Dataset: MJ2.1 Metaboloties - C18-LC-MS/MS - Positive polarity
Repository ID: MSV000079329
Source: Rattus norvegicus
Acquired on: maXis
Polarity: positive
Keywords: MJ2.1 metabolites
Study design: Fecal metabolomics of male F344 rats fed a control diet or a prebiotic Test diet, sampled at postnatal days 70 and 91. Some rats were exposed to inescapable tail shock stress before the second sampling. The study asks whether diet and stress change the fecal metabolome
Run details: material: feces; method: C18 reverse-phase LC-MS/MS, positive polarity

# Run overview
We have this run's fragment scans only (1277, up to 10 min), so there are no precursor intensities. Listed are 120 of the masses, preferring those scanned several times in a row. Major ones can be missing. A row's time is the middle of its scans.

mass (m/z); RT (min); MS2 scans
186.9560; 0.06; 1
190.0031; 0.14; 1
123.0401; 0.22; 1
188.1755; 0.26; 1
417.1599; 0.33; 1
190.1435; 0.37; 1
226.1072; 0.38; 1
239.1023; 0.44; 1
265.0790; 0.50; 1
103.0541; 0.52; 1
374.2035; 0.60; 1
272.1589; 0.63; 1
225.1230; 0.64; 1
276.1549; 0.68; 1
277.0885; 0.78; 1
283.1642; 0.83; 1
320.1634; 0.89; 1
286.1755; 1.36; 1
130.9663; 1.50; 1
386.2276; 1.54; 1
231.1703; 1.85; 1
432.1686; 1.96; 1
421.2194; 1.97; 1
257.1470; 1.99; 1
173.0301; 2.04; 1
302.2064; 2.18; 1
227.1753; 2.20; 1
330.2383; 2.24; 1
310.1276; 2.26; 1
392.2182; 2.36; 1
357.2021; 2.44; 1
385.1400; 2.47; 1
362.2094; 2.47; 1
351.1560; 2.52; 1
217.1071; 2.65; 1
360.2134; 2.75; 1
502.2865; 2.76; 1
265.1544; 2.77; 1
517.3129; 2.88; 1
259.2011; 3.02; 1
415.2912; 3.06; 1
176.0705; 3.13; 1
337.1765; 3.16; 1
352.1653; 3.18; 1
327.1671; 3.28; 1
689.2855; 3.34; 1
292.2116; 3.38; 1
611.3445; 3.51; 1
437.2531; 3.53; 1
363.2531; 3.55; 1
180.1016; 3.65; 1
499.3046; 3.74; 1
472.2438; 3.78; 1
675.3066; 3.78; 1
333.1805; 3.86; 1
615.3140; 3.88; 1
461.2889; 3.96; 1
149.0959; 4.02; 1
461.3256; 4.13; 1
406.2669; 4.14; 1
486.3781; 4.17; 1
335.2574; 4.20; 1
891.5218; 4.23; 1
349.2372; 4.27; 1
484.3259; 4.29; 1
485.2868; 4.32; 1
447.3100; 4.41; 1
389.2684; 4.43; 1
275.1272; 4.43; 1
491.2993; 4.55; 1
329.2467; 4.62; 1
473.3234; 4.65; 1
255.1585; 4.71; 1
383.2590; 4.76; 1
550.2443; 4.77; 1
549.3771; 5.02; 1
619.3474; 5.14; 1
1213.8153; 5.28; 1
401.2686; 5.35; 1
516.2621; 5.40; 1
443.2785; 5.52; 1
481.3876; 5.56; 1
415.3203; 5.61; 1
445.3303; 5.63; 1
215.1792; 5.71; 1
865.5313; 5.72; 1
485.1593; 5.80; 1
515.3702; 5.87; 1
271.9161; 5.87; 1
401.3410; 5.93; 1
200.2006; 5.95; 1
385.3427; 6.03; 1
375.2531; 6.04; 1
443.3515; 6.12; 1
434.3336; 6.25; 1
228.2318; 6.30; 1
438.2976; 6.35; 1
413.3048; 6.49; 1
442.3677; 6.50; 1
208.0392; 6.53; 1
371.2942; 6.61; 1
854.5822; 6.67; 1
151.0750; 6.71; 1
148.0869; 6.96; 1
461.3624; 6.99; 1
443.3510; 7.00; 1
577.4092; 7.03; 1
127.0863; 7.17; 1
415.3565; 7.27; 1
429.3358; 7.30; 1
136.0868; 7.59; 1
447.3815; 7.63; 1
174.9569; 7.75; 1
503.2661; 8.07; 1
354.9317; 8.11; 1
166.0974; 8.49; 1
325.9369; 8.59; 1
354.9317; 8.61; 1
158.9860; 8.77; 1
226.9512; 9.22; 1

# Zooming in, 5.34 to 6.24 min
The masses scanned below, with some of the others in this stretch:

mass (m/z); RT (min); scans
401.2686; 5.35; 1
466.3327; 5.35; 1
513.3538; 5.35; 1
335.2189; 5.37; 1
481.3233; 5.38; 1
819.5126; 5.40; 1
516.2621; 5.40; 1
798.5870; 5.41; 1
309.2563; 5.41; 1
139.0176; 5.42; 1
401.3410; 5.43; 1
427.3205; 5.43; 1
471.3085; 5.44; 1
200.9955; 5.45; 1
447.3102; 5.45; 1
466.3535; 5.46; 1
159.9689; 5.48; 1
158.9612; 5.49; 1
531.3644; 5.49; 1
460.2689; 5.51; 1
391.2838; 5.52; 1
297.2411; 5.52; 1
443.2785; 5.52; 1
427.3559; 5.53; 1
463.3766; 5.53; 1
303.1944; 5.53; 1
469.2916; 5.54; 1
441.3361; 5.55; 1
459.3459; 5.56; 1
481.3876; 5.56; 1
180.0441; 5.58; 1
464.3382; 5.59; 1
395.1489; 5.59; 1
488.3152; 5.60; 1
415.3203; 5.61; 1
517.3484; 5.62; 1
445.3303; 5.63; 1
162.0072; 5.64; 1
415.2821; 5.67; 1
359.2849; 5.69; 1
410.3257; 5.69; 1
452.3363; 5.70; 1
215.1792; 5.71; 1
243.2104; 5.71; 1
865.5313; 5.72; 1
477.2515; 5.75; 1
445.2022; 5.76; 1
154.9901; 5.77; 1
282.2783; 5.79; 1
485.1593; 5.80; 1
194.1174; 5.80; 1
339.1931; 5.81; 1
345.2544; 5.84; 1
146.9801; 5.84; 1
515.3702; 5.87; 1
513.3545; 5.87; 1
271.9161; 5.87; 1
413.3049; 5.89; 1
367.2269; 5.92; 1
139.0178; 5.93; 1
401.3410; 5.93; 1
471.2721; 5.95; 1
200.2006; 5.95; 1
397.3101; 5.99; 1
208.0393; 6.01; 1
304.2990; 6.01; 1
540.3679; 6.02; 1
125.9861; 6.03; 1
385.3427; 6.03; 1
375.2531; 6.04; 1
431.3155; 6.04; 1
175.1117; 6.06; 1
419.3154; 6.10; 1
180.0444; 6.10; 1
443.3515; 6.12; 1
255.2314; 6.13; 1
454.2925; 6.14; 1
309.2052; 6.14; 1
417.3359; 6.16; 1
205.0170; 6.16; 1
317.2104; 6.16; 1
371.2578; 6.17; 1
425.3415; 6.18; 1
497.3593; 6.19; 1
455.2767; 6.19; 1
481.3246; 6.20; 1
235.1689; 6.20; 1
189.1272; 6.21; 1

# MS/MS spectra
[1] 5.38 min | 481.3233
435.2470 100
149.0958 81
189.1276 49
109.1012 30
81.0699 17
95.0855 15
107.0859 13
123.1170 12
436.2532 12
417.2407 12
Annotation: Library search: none. No confident formula. Fragments with one fitting formula: 149.0958 C10H13O+, 123.1170 C9H15+, 109.1012 C8H13+, 107.0859 C8H11+, 95.0855 C7H11+, 81.0699 C6H9+.

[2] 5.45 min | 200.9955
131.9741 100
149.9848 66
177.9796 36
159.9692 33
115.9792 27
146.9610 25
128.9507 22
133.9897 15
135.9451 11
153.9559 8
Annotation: Likely inorganic or metal-containing ion.

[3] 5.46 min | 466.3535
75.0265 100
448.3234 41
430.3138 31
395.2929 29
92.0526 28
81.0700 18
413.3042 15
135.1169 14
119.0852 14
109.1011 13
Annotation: Likely formula C27H44O5 ([M+NH4]+, ion C27H48NO5+). Some main peaks are unassigned, so the spectrum may be mixed.

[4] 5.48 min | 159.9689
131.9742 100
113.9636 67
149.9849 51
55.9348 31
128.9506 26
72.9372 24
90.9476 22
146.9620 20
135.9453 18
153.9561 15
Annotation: Likely inorganic or metal-containing ion.

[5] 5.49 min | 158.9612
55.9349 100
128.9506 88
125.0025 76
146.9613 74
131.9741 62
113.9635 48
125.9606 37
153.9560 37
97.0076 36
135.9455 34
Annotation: Likely inorganic or metal-containing ion.

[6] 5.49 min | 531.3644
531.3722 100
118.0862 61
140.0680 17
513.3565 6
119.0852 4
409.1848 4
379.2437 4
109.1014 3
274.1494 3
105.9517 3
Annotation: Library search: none. No confident formula. Fragments with one fitting formula: 119.0852 C9H11+, 118.0862 C5H12NO2+, 109.1014 C8H13+.

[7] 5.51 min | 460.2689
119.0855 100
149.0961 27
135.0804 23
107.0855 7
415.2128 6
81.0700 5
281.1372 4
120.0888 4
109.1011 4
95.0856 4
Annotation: Likely formula C26H34O6 ([M+NH4]+, ion C26H38NO6+).
Fragment ions: 415.2128: C24H31O6+ (C2H7N lost); 281.1372: C15H21O5+; 149.0961: C10H13O+; 135.0804: C9H11O+; 119.0855: C9H11+; 109.1011: C8H13+; 107.0855: C8H11+; 81.0700: C6H9+

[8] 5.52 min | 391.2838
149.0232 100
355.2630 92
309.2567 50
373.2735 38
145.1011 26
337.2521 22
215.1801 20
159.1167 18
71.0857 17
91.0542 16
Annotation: [M+H]+ of C24H38O4; probably 12-Ketolithocholic acid, CC(CCC(=O)O)C1CCC2C3CCC4CC(O)CCC4(C)C3CC(=O)C12C or a near isomer. Likely class: Steroids and steroid derivatives.
Fragment ions: 373.2735: C24H37O3+ (H2O lost); 355.2630: C24H35O2+ (2 H2O lost); 337.2521: C24H33O+ (3 H2O lost); 309.2567: C23H33+; 215.1801: C16H23+; 159.1167: C12H15+; 149.0232: C8H5O3+; 145.1011: C11H13+; 91.0542: C7H7+; 71.0857: C5H11+
Ranked candidates for C24H38O4 [M+H]+: 12-Ketolithocholic acid, CC(CCC(=O)O)C1CCC2C3CCC4CC(O)CCC4(C)C3CC(=O)C12C (21%); 3beta-Hydroxy-11-oxo-5beta-cholan-24-oic Acid, CC(CCC(=O)O)C1CCC2C3CCC4CC(O)CCC4(C)C3C(=O)CC12C (12%); 3alpha,7beta-Dihydroxy-5beta-chol-22-en-24-oic Acid, CC(C=CC(=O)O)C1CCC2C3C(O)CC4CC(O)CCC4(C)C3CCC12C (6%); 7beta-Hydroxy-12-oxo-5beta-cholan-24-oic Acid, CC(CCC(=O)O)C1CCC2C3C(O)CC4CCCCC4(C)C3CC(=O)C12C (5%); none of these (56%)

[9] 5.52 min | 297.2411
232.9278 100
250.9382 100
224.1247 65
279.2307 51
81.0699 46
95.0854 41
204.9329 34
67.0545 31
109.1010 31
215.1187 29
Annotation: Tentative composition C18H33O3+. Some main peaks are unassigned, so the spectrum may be mixed.

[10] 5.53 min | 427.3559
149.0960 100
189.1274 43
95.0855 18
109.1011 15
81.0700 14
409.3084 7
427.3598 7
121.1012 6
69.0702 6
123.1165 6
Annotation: Likely formula C29H46O2 ([M+H]+, ion C29H47O2+). Likely class: Prenol lipids.
Fragment ions: 427.3598: C29H47O2+ (precursor); 189.1274: C13H17O+; 149.0960: C10H13O+; 123.1165: C9H15+; 121.1012: C9H13+; 109.1011: C8H13+; 95.0855: C7H11+; 81.0700: C6H9+; 69.0702: C5H9+
Ranked candidates for C29H46O2 [M+H]+: CC(C)=CCCC(C)=CCCC(C)CCCC1(C)CCc2c(C)c(O)c(C)c(C)c2O1 (14%); CC(=CCCC1(C)CCc2c(C)cc(C)c(C)c2O1)CCC=C(C)CCCC(C)CO (in silico) (9%); none of these (77%)

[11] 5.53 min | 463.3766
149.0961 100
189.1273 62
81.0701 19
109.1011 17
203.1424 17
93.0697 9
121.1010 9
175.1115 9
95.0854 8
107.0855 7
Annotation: Likely formula C29H50O4 ([M+H]+, ion C29H51O4+).
Fragment ions: 203.1424: C14H19O+; 189.1273: C13H17O+; 175.1115: C12H15O+; 149.0961: C10H13O+; 121.1010: C9H13+; 109.1011: C8H13+; 107.0855: C8H11+; 95.0854: C7H11+; 93.0697: C7H9+; 81.0701: C6H9+

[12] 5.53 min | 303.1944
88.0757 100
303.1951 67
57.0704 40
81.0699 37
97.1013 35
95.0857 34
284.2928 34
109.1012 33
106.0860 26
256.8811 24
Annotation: Tentative composition C19H27O3+. This scan alone may not settle the call.

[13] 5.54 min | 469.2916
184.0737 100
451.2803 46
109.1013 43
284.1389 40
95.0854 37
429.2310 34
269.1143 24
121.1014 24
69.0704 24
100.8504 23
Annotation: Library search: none. No confident formula. Precursor loses H2O to 451.2803. Fragments with one fitting formula: 121.1014 C9H13+, 109.1013 C8H13+, 95.0854 C7H11+, 69.0704 C5H9+.

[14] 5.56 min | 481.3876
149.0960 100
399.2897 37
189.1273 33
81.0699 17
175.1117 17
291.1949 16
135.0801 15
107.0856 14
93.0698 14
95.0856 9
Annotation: Likely formula C29H52O5 ([M+H]+, ion C29H53O5+). This scan alone may not settle the call.
Fragment ions: 189.1273: C13H17O+; 175.1117: C12H15O+; 149.0960: C10H13O+; 135.0801: C9H11O+; 107.0856: C8H11+; 95.0856: C7H11+; 93.0698: C7H9+; 81.0699: C6H9+

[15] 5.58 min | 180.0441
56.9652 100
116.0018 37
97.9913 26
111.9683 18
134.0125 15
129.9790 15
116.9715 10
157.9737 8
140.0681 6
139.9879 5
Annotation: Reads as calcium adduct ion (CaC6H10N3O+).

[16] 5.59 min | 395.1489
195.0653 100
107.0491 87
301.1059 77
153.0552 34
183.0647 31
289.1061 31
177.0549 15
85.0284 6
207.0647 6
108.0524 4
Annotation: Tentatively COc1cc(O)c(Cc2ccccc2O)c(O)c1C(=O)CCc1ccc(O)cc1 (C23H22O6, [M+H]+). Likely class: Diarylheptanoids.
Fragment ions: 301.1059: C17H17O5+ (C6H6O lost); 289.1061: C16H17O5+; 207.0647: C11H11O4+; 195.0653: C10H11O4+; 183.0647: C9H11O4+; 177.0549: C10H9O3+; 153.0552: C8H9O3+; 107.0491: C7H7O+; 85.0284: C4H5O2+
Ranked candidates for C23H22O6 [M+H]+: COc1cc(O)c(Cc2ccccc2O)c(O)c1C(=O)CCc1ccc(O)cc1 (59%); none of these (41%)

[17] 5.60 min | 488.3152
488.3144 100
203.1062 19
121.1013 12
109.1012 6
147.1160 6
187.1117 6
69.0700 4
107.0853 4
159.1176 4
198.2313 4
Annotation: Tentative composition C32H42NO3+. This scan alone may not settle the call.
Fragment ions: 488.3144: C32H42NO3+ (precursor); 203.1062: C13H15O2+; 187.1117: C13H15O+; 159.1176: C12H15+; 147.1160: C11H15+; 121.1013: C9H13+; 109.1012: C8H13+; 107.0853: C8H11+; 69.0700: C5H9+

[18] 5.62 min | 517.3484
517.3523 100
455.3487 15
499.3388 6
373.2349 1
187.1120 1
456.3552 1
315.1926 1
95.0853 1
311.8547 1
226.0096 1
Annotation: Tentative composition C29H50NaO6+. This scan alone may not settle the call.
Fragment ions: 517.3523: C29H50NaO6+ (precursor); 499.3388: C29H48NaO5+ (H2O lost); 455.3487: C28H48NaO3+ (CH2O3 lost); 373.2349: C21H34NaO4+; 315.1926: C18H28NaO3+; 187.1120: C13H15O+; 95.0853: C7H11+

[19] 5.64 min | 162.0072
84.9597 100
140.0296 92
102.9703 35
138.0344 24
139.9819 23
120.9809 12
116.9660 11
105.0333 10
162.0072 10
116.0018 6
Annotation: Likely inorganic or metal-containing ion.

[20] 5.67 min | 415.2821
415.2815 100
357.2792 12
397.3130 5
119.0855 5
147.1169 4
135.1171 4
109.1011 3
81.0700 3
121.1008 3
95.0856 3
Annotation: [M+Na]+ of C24H40O4; probably ChenoDeoxyCholic acid, CC(CCC(=O)O)C1CCC2C3C(O)CC4CC(O)CCC4(C)C3CCC12C or a near isomer. Likely class: Steroids and steroid derivatives.
Fragment ions: 415.2815: C24H40NaO4+ (precursor); 357.2792: C24H37O2+; 147.1169: C11H15+; 135.1171: C10H15+; 121.1008: C9H13+; 119.0855: C9H11+; 109.1011: C8H13+; 95.0856: C7H11+; 81.0700: C6H9+

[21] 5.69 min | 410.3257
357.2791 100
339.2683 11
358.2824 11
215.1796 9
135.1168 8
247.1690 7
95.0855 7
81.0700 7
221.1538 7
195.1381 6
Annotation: Comes out with scan 20, and together they fit one molecule, C24H40O4, as [M+Na]+ there and [M+NH4]+ here. From this scan alone: Deoxycholic acid, C24H40O4, [M+NH4]+, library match (level 2). SMILES OC(=O)CCC(C)C1CCC2C3CCC4CC(O)CCC4(C)C3CC(O)C12C Ambiguous: ChenoDeoxyCholic acid (CC(CCC(=O)O)C1CCC2C3C(O)CC4CC(O)CCC4(C)C3CCC12C) fits too. Belongs to Lipids and lipid-like molecules > Steroids and steroid derivatives.
Fragment ions: 357.2791: C24H37O2+ (2 H2O + NH3 lost); 339.2683: C24H35O+; 221.1538: C14H21O2+; 215.1796: C16H23+; 195.1381: C12H19O2+; 135.1168: C10H15+; 95.0855: C7H11+; 81.0700: C6H9+

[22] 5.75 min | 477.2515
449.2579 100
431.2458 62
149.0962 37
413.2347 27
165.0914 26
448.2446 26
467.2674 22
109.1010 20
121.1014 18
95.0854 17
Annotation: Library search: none. Formula candidates: C23H41O8S+, score 0.24. Precursor loses CO to 449.2579, CH2O2 to 431.2458, CH2O2 + H2O to 413.2347. Fragments with one fitting formula: 165.0914 C10H13O2+, 149.0962 C10H13O+, 121.1014 C9H13+, 109.1010 C8H13+, 95.0854 C7H11+.

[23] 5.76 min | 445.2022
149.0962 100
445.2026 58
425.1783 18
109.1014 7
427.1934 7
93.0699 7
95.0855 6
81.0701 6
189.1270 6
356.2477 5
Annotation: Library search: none. No confident formula. Fragments with one fitting formula: 149.0962 C10H13O+, 109.1014 C8H13+, 95.0855 C7H11+, 93.0699 C7H9+, 81.0701 C6H9+.

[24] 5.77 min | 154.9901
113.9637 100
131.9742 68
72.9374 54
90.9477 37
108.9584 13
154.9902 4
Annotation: Likely inorganic or metal-containing ion.

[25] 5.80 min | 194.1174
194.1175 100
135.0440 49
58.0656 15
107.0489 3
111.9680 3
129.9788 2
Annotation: Tentatively (4-carboxyphenyl)methyl-trimethylazanium, C[N+](C)(C)Cc1ccc(C(=O)O)cc1 (C11H16NO2, [M]+).
Fragment ions: 194.1175: C11H16NO2+ (precursor); 135.0440: C8H7O2+ (C3H9N lost); 107.0489: C7H7O+ (C4H9NO lost); 58.0656: C3H8N+
Ranked candidates for C11H16NO2 [M]+: (4-carboxyphenyl)methyl-trimethylazanium, C[N+](C)(C)Cc1ccc(C(=O)O)cc1 (58%); (3-carboxyphenyl)methyl-trimethylazanium, C[N+](C)(C)Cc1cccc(C(=O)O)c1 (6%); none of these (36%)

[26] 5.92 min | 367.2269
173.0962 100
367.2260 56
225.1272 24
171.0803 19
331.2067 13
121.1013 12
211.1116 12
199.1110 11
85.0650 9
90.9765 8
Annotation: Ion formula C24H31O3+; adduct and structure open. Likely class: Steroids and steroid derivatives.
Fragment ions: 367.2260: C24H31O3+ (precursor); 331.2067: C24H27O+ (2 H2O lost); 225.1272: C16H17O+; 211.1116: C15H15O+; 199.1110: C14H15O+; 173.0962: C12H13O+; 171.0803: C12H11O+; 121.1013: C9H13+; 85.0650: C5H9O+

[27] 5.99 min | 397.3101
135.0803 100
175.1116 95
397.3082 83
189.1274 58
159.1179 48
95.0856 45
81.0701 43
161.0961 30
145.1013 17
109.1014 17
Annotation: Ion formula C27H41O2+; adduct and structure open. Likely class: Steroids and steroid derivatives.
Fragment ions: 397.3082: C27H41O2+ (precursor); 189.1274: C13H17O+; 175.1116: C12H15O+; 161.0961: C11H13O+; 145.1013: C11H13+; 135.0803: C9H11O+; 109.1014: C8H13+; 95.0856: C7H11+; 81.0701: C6H9+

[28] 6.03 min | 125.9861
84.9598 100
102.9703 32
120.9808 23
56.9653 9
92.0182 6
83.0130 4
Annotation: Reads as calcium adduct ion (CaC3H4NO2+).

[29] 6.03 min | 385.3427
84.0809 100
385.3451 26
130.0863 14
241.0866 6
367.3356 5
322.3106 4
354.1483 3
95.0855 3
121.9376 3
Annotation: Likely formula C22H44N2O3 ([M+H]+, ion C22H45N2O3+). Likely class: Carboxylic acids and derivatives.
Fragment ions: 385.3451: C22H45N2O3+ (precursor); 130.0863: C6H12NO2+; 84.0809: C5H10N+
Ranked candidates for C22H44N2O3 [M+H]+: 2-amino-6-(hexadecanoylamino)hexanoic acid, CCCCCCCCCCCCCCCC(=O)NCCCCC(N)C(=O)O (18%); Lys-C16:0, CCCCCCCCCCCCCCCC(=O)NC(CCCCN)C(=O)O (12%); none of these (70%)

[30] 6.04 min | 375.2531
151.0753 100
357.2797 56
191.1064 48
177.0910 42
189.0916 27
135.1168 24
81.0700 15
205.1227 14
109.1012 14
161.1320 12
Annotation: Tentatively CC(=CCCC1(C)CCc2cc(O)c(C)c(C)c2O1)CCCC(C)C(=O)O (C23H34O4, [M+H]+).
Fragment ions: 205.1227: C13H17O2+; 191.1064: C12H15O2+; 189.0916: C12H13O2+; 177.0910: C11H13O2+; 161.1320: C12H17+; 151.0753: C9H11O2+; 135.1168: C10H15+; 109.1012: C8H13+; 81.0700: C6H9+
Ranked candidates for C23H34O4 [M+H]+: CC(=CCCC1(C)CCc2cc(O)c(C)c(C)c2O1)CCCC(C)C(=O)O (56%); none of these (44%)

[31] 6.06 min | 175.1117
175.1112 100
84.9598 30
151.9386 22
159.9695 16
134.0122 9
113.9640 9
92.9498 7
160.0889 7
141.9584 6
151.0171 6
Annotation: Tentative composition C12H15O+. May be an in-source fragment.

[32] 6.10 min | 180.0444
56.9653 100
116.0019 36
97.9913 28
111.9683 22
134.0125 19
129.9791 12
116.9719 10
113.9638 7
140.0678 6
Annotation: Reads as calcium adduct ion (CaC6H10N3O+).

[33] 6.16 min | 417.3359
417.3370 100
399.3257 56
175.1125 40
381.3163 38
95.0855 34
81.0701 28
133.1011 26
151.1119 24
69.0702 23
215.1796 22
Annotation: Likely formula C27H44O3 ([M+H]+, ion C27H45O3+). Likely class: Steroids and steroid derivatives.
Fragment ions: 417.3370: C27H45O3+ (precursor); 399.3257: C27H43O2+ (H2O lost); 381.3163: C27H41O+ (2 H2O lost); 215.1796: C16H23+; 175.1125: C12H15O+; 151.1119: C10H15O+; 133.1011: C10H13+; 95.0855: C7H11+; 81.0701: C6H9+; 69.0702: C5H9+
Ranked candidates for C27H44O3 [M+H]+: 3beta,26-dihydroxycholest-5-en-7-one, CC(CO)CCCC(C)C1CCC2C3C(=O)C=C4CC(O)CCC4(C)C3CCC12C (11%); 7-keto-25-hydroxycholesterol, CC(CCCC(C)(C)O)C1CCC2C3C(=O)C=C4CC(O)CCC4(C)C3CCC12C (4%); CC(CCC(C)(C)O)C1CCC2C3C(=O)C=C4CC(C)(O)CCC4(C)C3CCC12C (3%); none of these (82%)

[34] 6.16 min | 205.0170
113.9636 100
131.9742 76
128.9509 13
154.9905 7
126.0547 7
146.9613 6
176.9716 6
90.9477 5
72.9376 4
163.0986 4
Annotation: Likely inorganic or metal-containing ion.

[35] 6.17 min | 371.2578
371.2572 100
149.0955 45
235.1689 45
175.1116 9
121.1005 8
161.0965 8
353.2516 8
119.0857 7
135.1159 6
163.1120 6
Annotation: [M+H]+ of C24H34O3, probably 3-oxochola-4,6-dien-24-oate, CC(CCC(=O)O)C1CCC2C3C=CC4=CC(=O)CCC4(C)C3CCC12C. Likely class: Steroids and steroid derivatives.
Fragment ions: 371.2572: C24H35O3+ (precursor); 235.1689: C15H23O2+; 175.1116: C12H15O+; 163.1120: C11H15O+; 161.0965: C11H13O+; 149.0955: C10H13O+; 135.1159: C10H15+; 121.1005: C9H13+; 119.0857: C9H11+
Ranked candidates for C24H34O3 [M+H]+: 3-oxochola-4,6-dien-24-oate, CC(CCC(=O)O)C1CCC2C3C=CC4=CC(=O)CCC4(C)C3CCC12C (84%); none of these (16%)

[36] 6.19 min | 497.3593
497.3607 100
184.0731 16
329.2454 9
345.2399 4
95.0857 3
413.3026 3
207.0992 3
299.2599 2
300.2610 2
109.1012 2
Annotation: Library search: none. Formula candidates: C30H50NaO4+, score 0.46. Fragments with one fitting formula: 109.1012 C8H13+, 95.0857 C7H11+.

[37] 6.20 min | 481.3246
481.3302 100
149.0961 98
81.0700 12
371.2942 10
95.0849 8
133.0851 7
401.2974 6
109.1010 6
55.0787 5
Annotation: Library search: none. No confident formula. Fragments with one fitting formula: 149.0961 C10H13O+, 109.1010 C8H13+, 95.0849 C7H11+, 81.0700 C6H9+.

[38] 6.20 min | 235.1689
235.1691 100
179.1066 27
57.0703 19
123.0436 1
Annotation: [M+H]+ of C15H22O2, probably 3,5-Ditert-butyl-4-hydroxybenzaldehyde, CC(C)(C)c1cc(C=O)cc(C(C)(C)C)c1O.
Fragment ions: 235.1691: C15H23O2+ (precursor); 179.1066: C11H15O2+ from *c1cc(C=O)cc(C(C)(C)C)c1O; 57.0703: C4H9+ from *C(C)(C)C
Ranked candidates for C15H22O2 [M+H]+: 3,5-Ditert-butyl-4-hydroxybenzaldehyde, CC(C)(C)c1cc(C=O)cc(C(C)(C)C)c1O (79%); 3,5-Di-tert-butylsalicylaldehyde, CC(C)(C)c1cc(C=O)c(O)c(C(C)(C)C)c1 (6%); none of these (15%)

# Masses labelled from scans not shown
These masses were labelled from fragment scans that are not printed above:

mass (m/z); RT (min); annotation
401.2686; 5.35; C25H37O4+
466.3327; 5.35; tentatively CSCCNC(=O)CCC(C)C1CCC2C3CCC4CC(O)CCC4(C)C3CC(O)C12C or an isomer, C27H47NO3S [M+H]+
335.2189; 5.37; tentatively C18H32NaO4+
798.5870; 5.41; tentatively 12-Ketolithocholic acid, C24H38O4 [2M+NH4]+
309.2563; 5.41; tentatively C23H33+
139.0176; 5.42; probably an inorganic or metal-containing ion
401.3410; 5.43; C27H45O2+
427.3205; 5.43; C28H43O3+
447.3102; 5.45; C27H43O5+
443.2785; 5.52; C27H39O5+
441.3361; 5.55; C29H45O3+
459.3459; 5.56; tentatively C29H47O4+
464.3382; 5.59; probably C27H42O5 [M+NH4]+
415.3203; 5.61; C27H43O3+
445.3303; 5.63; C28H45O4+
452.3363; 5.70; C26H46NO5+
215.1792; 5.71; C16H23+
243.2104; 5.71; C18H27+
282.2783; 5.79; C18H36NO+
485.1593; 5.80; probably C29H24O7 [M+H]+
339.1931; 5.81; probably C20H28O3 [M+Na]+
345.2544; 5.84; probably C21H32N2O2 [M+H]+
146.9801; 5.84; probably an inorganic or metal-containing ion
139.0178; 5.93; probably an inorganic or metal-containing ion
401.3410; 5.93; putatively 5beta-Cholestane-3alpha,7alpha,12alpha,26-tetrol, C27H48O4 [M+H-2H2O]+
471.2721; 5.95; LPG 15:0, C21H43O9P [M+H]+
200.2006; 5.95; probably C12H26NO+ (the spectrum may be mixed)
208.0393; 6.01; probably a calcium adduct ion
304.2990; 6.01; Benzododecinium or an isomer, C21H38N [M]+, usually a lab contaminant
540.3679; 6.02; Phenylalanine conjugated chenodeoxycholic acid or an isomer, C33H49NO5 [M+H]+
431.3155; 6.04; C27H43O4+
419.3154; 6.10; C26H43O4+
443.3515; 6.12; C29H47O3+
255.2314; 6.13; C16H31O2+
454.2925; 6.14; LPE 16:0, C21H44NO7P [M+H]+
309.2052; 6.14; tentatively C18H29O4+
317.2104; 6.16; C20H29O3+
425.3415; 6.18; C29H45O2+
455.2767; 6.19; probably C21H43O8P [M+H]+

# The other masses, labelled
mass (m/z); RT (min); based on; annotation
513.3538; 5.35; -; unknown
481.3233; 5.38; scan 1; unknown
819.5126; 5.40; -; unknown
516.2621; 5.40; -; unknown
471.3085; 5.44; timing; probably [M+Na]+ of the molecule that gives 466.3535 (C27H44O5)
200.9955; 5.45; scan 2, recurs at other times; probably an inorganic or metal-containing ion (perhaps background, or a peak's tail)
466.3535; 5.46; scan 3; probably C27H44O5 [M+NH4]+ (the spectrum may be mixed)
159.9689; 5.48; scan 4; probably an inorganic or metal-containing ion
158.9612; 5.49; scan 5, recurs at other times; probably an inorganic or metal-containing ion (perhaps background, or a peak's tail)
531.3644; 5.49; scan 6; unknown
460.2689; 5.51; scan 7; probably C26H34O6 [M+NH4]+
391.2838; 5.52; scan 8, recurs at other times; likely 12-Ketolithocholic acid or an isomer, C24H38O4 [M+H]+ (perhaps background, or a peak's tail)
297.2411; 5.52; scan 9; tentatively C18H33O3+ (the spectrum may be mixed)
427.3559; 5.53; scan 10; probably C29H46O2 [M+H]+
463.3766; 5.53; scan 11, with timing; probably [M+H-H2O]+ of the molecule that gives 481.3876 (C29H52O5)
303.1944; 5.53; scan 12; tentatively C19H27O3+
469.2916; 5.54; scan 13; unknown
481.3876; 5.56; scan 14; probably C29H52O5 [M+H]+
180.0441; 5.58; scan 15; probably a calcium adduct ion
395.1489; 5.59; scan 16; tentatively COc1cc(O)c(Cc2ccccc2O)c(O)c1C(=O)CCc1ccc(O)cc1, C23H22O6 [M+H]+
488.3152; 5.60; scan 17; tentatively C32H42NO3+
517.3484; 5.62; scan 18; tentatively C29H50NaO6+
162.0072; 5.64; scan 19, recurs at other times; probably an inorganic or metal-containing ion (perhaps background, or a peak's tail)
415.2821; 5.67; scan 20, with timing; likely ChenoDeoxyCholic acid or an isomer, C24H40O4 [M+Na]+, though it may just be [M+Na]+ of the molecule that gives 410.3257 (putatively Deoxycholic acid or an isomer)
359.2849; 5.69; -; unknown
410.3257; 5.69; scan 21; putatively Deoxycholic acid or an isomer, C24H40O4 [M+NH4]+
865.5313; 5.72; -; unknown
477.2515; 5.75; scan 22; unknown
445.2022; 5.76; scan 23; unknown
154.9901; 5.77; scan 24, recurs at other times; probably an inorganic or metal-containing ion (perhaps background, or a peak's tail)
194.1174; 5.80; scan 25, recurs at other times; tentatively (4-carboxyphenyl)methyl-trimethylazanium, C11H16NO2 [M]+, usually a lab contaminant (perhaps background, or a peak's tail)
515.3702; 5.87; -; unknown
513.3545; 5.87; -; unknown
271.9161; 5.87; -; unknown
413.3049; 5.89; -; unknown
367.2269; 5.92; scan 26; C24H31O3+
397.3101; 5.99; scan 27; C27H41O2+
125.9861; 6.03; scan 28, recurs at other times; probably a calcium adduct ion (perhaps background, or a peak's tail)
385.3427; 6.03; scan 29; probably C22H44N2O3 [M+H]+
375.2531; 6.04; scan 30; tentatively CC(=CCCC1(C)CCc2cc(O)c(C)c(C)c2O1)CCCC(C)C(=O)O, C23H34O4 [M+H]+
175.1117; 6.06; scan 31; tentatively C12H15O+
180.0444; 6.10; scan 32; probably a calcium adduct ion
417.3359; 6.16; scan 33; probably C27H44O3 [M+H]+
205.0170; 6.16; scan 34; probably an inorganic or metal-containing ion
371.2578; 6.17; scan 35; likely 3-oxochola-4,6-dien-24-oate, C24H34O3 [M+H]+
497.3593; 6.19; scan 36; unknown
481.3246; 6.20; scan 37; unknown
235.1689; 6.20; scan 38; likely 3,5-Ditert-butyl-4-hydroxybenzaldehyde, C15H22O2 [M+H]+, usually a lab contaminant
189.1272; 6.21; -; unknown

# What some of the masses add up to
- At 5.46 min, 2 masses probably come from one molecule, C27H44O5: 466.3535 [M+NH4]+ and 471.3085 [M+Na]+.
- At 5.56 min, 2 masses probably come from one molecule, C29H52O5: 481.3876 [M+H]+ and 463.3766 [M+H-H2O]+.